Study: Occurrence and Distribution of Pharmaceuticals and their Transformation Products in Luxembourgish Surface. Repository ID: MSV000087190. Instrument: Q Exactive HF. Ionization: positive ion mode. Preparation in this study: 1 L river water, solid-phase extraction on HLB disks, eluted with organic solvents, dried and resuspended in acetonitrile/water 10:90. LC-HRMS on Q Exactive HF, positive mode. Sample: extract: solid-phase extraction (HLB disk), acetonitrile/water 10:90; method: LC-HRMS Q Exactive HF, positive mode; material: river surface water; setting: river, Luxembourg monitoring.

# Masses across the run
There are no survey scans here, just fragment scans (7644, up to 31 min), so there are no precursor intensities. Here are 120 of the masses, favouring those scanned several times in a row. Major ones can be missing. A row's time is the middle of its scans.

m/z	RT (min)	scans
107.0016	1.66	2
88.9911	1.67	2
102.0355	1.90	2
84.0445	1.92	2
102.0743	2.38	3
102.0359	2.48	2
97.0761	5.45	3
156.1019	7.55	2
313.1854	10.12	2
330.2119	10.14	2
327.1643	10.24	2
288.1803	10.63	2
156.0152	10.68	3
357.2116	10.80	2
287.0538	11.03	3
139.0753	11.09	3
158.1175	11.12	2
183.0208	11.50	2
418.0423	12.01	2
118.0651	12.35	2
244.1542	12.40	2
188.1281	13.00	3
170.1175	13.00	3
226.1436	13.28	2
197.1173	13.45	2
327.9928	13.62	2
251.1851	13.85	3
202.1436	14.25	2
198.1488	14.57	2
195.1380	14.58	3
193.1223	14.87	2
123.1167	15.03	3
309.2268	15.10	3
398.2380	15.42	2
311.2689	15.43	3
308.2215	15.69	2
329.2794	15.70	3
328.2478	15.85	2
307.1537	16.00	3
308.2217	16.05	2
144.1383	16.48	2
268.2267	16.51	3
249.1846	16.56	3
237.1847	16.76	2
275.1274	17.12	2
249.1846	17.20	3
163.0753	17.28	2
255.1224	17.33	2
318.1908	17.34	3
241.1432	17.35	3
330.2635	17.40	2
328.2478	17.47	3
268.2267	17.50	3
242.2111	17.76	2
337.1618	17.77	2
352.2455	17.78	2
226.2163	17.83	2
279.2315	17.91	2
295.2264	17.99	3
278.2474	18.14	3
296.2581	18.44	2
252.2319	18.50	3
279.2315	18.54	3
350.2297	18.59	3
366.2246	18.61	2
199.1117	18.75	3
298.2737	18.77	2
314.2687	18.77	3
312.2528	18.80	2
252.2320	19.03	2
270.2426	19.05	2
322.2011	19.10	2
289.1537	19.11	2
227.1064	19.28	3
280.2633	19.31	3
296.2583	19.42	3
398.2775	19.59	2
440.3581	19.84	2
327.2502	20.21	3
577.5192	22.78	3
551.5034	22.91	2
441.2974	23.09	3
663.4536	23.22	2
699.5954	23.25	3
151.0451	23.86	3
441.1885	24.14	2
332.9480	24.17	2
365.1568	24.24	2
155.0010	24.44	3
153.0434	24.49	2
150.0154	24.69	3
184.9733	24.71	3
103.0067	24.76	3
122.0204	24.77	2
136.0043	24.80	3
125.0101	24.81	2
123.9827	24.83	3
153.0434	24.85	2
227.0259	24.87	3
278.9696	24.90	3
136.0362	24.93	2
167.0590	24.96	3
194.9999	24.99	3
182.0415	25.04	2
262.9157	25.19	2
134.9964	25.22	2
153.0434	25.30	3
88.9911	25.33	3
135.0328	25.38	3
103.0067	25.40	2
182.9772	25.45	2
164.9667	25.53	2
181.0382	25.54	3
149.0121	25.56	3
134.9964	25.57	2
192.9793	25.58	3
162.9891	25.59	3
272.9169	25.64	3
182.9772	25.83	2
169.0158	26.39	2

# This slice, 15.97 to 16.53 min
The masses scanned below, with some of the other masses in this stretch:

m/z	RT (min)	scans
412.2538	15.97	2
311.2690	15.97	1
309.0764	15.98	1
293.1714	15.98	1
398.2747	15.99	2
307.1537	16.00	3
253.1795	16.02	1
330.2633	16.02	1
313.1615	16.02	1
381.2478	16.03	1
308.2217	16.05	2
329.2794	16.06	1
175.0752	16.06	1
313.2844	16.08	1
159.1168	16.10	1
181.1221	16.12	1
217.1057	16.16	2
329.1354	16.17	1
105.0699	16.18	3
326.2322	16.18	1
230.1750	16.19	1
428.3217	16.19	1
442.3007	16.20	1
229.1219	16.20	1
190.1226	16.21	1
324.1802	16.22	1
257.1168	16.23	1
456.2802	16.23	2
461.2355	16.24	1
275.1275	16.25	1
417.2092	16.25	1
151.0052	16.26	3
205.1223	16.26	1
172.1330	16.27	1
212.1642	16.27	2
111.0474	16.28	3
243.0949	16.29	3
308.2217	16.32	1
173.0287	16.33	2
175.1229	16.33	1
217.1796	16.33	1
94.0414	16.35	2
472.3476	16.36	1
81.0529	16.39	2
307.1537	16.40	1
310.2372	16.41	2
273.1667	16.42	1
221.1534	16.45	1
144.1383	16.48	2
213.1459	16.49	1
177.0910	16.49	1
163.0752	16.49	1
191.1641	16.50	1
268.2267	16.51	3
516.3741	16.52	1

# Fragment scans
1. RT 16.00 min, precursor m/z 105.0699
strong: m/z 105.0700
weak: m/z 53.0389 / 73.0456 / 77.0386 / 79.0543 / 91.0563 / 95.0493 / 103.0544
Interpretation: Peaks explained: 79.0543 C6H7+, 53.0389 C4H5+. Composition C8H9+; not identified further.

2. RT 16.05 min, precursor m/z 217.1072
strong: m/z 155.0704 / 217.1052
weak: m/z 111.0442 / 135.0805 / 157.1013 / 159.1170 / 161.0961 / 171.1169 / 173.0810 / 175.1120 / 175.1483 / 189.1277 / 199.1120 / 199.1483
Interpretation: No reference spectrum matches. Formula: undetermined. By mass alone: 155.0704 C8H11O3+, 111.0442 C6H7O2+.

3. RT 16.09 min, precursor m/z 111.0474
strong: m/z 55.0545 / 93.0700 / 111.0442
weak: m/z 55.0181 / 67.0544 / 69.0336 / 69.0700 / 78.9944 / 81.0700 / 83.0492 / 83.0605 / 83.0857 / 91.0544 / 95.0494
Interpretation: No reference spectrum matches. Formula: undetermined.

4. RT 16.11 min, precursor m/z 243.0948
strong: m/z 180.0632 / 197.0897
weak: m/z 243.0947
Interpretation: Fragments: 197.0897 C7H12F3N2O+, 180.0632 C7H9F3NO+. [M+H]+ of C8H13F3N2O3; best candidate, uncertain: N(6)-trifluoroacetyl-lysine, NC(CCCCNC(=O)C(F)(F)F)C(=O)O. Class: Carboxylic acids and derivatives.
Candidates for C8H13F3N2O3 [M+H]+, with the chance of each:
  64% N(6)-trifluoroacetyl-lysine, NC(CCCCNC(=O)C(F)(F)F)C(=O)O
  36% none of these

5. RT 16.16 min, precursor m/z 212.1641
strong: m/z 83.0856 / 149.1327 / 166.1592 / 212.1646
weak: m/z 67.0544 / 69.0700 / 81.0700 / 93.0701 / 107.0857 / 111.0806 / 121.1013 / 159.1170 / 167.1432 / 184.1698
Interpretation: Fragment formulas: 167.1432 C11H19O+, 166.1592 C11H20N+, 149.1327 C11H17+, 83.0856 C6H11+. Composition C12H22NO2+; not identified further.

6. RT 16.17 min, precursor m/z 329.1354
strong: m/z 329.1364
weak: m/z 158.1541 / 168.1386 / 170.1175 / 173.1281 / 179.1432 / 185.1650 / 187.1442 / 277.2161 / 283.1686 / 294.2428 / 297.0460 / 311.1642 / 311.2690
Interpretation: Ion formula probably C17H22NaO5+. A better scan would help confirm this.

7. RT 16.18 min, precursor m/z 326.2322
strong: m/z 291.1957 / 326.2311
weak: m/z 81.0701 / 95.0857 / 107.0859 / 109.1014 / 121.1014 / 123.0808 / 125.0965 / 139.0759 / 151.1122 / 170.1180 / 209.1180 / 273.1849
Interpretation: Peaks explained: 291.1957 C18H27O3+, 273.1849 C18H25O2+, 170.1180 C9H16NO2+, 109.1014 C8H13+. Composition C18H32NO4+; not identified further.

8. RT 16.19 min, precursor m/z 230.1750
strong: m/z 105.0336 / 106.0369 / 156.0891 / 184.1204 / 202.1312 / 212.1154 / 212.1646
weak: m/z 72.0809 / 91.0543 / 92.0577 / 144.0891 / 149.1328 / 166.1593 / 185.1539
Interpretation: Composition C12H24NO3+; not identified further. A better scan would help confirm this.

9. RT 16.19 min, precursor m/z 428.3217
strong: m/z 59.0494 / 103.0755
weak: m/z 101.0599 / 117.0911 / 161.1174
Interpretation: Fragment formulas: 117.0911 C6H13O2+, 103.0755 C5H11O2+, 59.0494 C3H7O+. Ion C20H46NO8+, likely [M+NH4]+ of C20H42O8; structure open. Class: Organooxygen compounds.
Candidates for C20H42O8 [M+NH4]+, with the chance of each:
  13% CC(O)COC(C)COC(C)COC(C)COC(C)COC(C)COCCO (in silico)
  4% CC(CO)OCC(C)OCC(C)OCC(C)OCC(C)OCC(C)OCCO (in silico)
  83% none of these

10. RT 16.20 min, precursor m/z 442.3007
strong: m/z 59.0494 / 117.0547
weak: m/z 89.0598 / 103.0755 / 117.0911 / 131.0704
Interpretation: Peaks explained: 131.0704 C6H11O3+, 117.0911 C6H13O2+, 117.0547 C5H9O3+, 103.0755 C5H11O2+, 89.0598 C4H9O2+, 59.0494 C3H7O+. Ion C20H44NO9+, likely [M+NH4]+ of C20H40O9; structure open.

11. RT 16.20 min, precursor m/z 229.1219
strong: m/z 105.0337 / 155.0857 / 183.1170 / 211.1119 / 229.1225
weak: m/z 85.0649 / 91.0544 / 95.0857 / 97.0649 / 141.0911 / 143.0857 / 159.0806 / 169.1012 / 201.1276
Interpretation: Assigned ions: 211.1119 C15H15O+, 201.1276 C14H17O+, 183.1170 C14H15+, 155.0857 C12H11+, 105.0337 C7H5O+, 91.0544 C7H7+. Composition C15H17O2+; not identified further.

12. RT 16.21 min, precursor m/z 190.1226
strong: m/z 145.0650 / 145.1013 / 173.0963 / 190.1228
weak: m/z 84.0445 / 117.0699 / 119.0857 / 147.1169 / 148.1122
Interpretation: Assigned ions: 173.0963 C12H13O+, 145.1013 C11H13+, 145.0650 C10H9O+, 119.0857 C9H11+. Composition C12H16NO+; not identified further.

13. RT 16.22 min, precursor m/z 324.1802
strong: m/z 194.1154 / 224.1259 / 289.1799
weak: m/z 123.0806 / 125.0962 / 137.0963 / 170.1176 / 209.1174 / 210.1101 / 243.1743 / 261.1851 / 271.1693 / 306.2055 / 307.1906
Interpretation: Ion formula probably C17H26NO5+. A better scan would help confirm this.

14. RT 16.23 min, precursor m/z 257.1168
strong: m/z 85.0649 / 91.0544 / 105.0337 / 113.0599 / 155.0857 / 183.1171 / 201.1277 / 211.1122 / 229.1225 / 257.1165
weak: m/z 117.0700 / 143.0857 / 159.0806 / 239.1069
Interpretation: Fragments: 229.1225 C15H17O2+, 211.1122 C15H15O+, 183.1171 C14H15+, 105.0337 C7H5O+. Composition C16H17O3+; not identified further.

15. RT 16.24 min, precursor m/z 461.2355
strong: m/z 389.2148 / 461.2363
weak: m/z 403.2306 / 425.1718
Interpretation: Assigned product ions: 403.2306 C18H36NaO8+, 389.2148 C17H34NaO8+. Ion C20H38NaO10+, likely [M+Na]+ of C20H38O10; structure open. Class: Carboxylic acids and derivatives.
Candidates for C20H38O10 [M+Na]+, with the chance of each:
  12% CC(COC(C)COC(C)COC(C)COC(C)COC(C)C(=O)O)OCC(=O)O (in silico)
  7% C=CCOCCOCCOCCOCCOCCOCCOCCOCCC(=O)O
  81% none of these

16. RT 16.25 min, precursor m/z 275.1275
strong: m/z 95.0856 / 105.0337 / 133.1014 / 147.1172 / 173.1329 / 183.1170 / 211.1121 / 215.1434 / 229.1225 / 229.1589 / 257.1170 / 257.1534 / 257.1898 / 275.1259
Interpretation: Fragments: 229.1225 C15H17O2+, 183.1170 C14H15+, 147.1172 C11H15+, 105.0337 C7H5O+. Composition C16H19O4+; not identified further.

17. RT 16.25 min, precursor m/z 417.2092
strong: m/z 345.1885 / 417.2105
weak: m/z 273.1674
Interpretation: Fragment formulas: 345.1885 C15H30NaO7+, 273.1674 C12H26NaO5+. Ion C18H34NaO9+, likely [M+Na]+ of C18H34O9; structure open. Class: Carboxylic acids and derivatives.
Candidates for C18H34O9 [M+Na]+, with the chance of each:
  15% O=C(O)CCOCCCOCCCOCCCOCCCOCCC(=O)O (in silico)
  8% C=CCOCCOCCOCCOCCOCCOCCOCCC(=O)O
  77% none of these

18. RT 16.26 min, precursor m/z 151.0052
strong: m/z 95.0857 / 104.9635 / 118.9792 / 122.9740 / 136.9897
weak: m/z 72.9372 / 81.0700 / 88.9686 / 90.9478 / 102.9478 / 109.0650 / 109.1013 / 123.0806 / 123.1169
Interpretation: Reads as inorganic or metal-containing ion.

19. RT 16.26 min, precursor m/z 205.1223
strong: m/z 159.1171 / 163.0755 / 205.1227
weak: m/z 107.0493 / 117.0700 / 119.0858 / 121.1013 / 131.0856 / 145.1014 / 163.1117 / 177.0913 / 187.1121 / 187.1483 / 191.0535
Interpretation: Assigned ions: 163.0755 C10H11O2+, 159.1171 C12H15+, 145.1014 C11H13+, 107.0493 C7H7O+. Composition C13H17O2+; not identified further.

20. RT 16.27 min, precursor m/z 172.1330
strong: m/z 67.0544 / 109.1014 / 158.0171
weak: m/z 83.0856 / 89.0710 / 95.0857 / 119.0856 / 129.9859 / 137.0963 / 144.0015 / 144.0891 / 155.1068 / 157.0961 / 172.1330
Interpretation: Fragment formulas: 155.1068 C9H15O2+, 109.1014 C8H13+, 83.0856 C6H11+, 67.0544 C5H7+. Composition C9H18NO2+; not identified further.

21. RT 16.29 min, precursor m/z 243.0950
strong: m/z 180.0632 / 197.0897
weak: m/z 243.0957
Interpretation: Fragment formulas: 197.0897 C7H12F3N2O+, 180.0632 C7H9F3NO+. [M+H]+ of C8H13F3N2O3; best candidate, uncertain: N(6)-trifluoroacetyl-lysine, NC(CCCCNC(=O)C(F)(F)F)C(=O)O. Class: Carboxylic acids and derivatives.
Candidates for C8H13F3N2O3 [M+H]+, with the chance of each:
  64% N(6)-trifluoroacetyl-lysine, NC(CCCCNC(=O)C(F)(F)F)C(=O)O
  36% none of these

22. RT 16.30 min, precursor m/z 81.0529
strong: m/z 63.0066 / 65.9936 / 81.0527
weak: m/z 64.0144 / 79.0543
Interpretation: Ion formula probably C5H6N+. What was isolated is the M+1 isotope of that ion.

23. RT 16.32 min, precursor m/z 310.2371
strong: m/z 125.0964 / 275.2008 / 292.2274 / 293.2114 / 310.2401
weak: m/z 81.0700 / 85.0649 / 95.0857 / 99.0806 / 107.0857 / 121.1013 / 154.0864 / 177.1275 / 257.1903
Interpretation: Composition C18H32NO3+; not identified further. A better scan would help confirm this.

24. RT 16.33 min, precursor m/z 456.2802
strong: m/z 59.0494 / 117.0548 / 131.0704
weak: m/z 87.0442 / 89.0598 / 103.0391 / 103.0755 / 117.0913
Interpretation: Elutes with scan 15, and together they fit one molecule, C20H38O10, as [M+Na]+ there and [M+NH4]+ here. The ion is then C20H42NO10+.

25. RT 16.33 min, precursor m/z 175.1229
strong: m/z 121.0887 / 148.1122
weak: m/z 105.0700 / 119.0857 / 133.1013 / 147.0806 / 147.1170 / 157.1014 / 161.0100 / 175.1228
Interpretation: Assigned ions: 148.1122 C10H14N+, 133.1013 C10H13+, 119.0857 C9H11+. Ion C11H15N2+, likely [M+H]+ of C11H14N2; structure open.

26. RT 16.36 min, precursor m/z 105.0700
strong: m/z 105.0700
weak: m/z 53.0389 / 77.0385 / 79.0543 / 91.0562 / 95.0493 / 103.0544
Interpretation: Assigned ions: 79.0543 C6H7+, 53.0389 C4H5+. Composition C8H9+; not identified further.

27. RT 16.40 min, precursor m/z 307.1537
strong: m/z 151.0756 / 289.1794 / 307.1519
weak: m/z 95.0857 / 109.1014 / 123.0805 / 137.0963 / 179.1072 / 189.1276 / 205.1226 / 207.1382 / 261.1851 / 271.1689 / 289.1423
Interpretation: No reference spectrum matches. Formula: undetermined. Neutral losses: H2O to 289.1423. By mass alone: 137.0963 C9H13O+, 123.0805 C8H11O+, 109.1014 C8H13+, 95.0857 C7H11+.

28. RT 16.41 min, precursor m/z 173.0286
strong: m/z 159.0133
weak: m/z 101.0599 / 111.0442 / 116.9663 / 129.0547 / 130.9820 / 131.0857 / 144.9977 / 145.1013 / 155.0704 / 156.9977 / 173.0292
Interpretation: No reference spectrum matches. Formula: undetermined. Neutral losses: C2H4 to 144.9977. By mass alone: 111.0442 C6H7O2+, 101.0599 C5H9O2+.

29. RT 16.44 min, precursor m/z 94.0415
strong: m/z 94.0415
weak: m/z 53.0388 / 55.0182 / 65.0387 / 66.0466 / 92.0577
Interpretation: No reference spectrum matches. Formula: undetermined. Neutral losses: CO to 66.0466. By mass alone: 65.0387 C5H5+, 55.0182 C3H3O+, 53.0388 C4H5+.

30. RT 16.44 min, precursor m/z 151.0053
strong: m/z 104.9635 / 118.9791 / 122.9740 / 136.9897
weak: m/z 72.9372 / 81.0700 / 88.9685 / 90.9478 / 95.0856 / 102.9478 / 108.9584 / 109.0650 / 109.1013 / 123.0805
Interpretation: Reads as inorganic or metal-containing ion.

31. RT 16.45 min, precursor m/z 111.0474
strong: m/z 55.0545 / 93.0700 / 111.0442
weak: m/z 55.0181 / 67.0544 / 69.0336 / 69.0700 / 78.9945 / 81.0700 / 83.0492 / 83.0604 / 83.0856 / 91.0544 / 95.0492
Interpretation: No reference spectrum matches. Formula: undetermined.

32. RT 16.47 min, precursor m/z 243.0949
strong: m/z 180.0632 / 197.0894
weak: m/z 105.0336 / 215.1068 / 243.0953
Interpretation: [M+H]+ of C8H13F3N2O3; best candidate, uncertain: N(6)-trifluoroacetyl-lysine, NC(CCCCNC(=O)C(F)(F)F)C(=O)O. Class: Carboxylic acids and derivatives.
Candidates for C8H13F3N2O3 [M+H]+, with the chance of each:
  62% N(6)-trifluoroacetyl-lysine, NC(CCCCNC(=O)C(F)(F)F)C(=O)O
  38% none of these

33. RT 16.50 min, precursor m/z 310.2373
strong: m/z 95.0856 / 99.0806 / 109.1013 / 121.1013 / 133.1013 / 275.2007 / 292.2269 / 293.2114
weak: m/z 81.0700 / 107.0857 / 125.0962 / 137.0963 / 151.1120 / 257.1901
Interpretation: Composition C18H32NO3+; not identified further. A better scan would help confirm this.

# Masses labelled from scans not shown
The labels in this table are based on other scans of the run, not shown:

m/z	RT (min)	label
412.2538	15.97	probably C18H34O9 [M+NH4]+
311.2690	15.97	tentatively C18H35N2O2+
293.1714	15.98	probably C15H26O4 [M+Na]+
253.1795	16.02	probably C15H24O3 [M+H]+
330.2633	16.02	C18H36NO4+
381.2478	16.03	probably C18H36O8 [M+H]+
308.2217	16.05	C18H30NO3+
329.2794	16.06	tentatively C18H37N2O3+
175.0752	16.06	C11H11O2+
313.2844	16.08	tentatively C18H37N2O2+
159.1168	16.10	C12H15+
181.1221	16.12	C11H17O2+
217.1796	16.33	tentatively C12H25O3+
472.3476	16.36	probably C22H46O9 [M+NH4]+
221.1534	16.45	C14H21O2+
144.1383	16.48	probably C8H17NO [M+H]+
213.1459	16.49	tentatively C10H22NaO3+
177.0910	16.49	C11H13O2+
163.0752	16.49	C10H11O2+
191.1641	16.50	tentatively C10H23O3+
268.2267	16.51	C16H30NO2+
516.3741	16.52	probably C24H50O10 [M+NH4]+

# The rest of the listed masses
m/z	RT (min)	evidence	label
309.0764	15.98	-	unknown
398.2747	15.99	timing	probably [M+NH4]+ of the molecule that gives 381.2478 (C18H36O8)
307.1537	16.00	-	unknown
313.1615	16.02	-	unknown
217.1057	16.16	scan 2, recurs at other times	unknown (perhaps background, or a peak's tail)
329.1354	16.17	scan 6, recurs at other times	tentatively C17H22NaO5+ (perhaps background, or a peak's tail)
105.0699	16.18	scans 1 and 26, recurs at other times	probably C8H9+ (perhaps background, or a peak's tail)
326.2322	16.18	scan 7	C18H32NO4+
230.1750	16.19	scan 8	probably C12H24NO3+
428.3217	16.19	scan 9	probably C20H42O8 [M+NH4]+
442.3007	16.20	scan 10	probably C20H40O9 [M+NH4]+
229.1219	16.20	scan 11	C15H17O2+
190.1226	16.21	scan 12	C12H16NO+
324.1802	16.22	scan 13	tentatively C17H26NO5+
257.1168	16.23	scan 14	C16H17O3+
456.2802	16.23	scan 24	probably C20H38O10 [M+NH4]+
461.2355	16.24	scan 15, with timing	probably [M+Na]+ of the molecule that gives 456.2802 (C20H38O10)
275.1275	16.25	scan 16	C16H19O4+
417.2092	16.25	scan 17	probably C18H34O9 [M+Na]+
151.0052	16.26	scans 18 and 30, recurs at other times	probably an inorganic or metal-containing ion (perhaps background, or a peak's tail)
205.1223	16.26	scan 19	C13H17O2+
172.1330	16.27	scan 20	C9H18NO2+
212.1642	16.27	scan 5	C12H22NO2+
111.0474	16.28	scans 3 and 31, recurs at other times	unknown (perhaps background, or a peak's tail)
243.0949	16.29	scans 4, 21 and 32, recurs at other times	tentatively N(6)-trifluoroacetyl-lysine, C8H13F3N2O3 [M+H]+ (perhaps background, or a peak's tail)
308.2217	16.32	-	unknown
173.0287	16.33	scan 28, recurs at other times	unknown (perhaps background, or a peak's tail)
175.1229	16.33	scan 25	probably C11H14N2 [M+H]+
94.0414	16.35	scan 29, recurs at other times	unknown (perhaps background, or a peak's tail)
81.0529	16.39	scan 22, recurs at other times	perhaps an isotope peak of C5H6N+ (perhaps background, or a peak's tail)
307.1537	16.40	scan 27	unknown
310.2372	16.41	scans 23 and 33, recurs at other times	probably C18H32NO3+ (perhaps background, or a peak's tail)
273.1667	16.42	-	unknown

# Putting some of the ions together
- At 16.03 min, 2 masses probably come from one molecule, C18H36O8: 381.2478 [M+H]+ and 398.2747 [M+NH4]+.
- At 16.23 min, 2 masses probably come from one molecule, C20H38O10: 456.2802 [M+NH4]+ and 461.2355 [M+Na]+.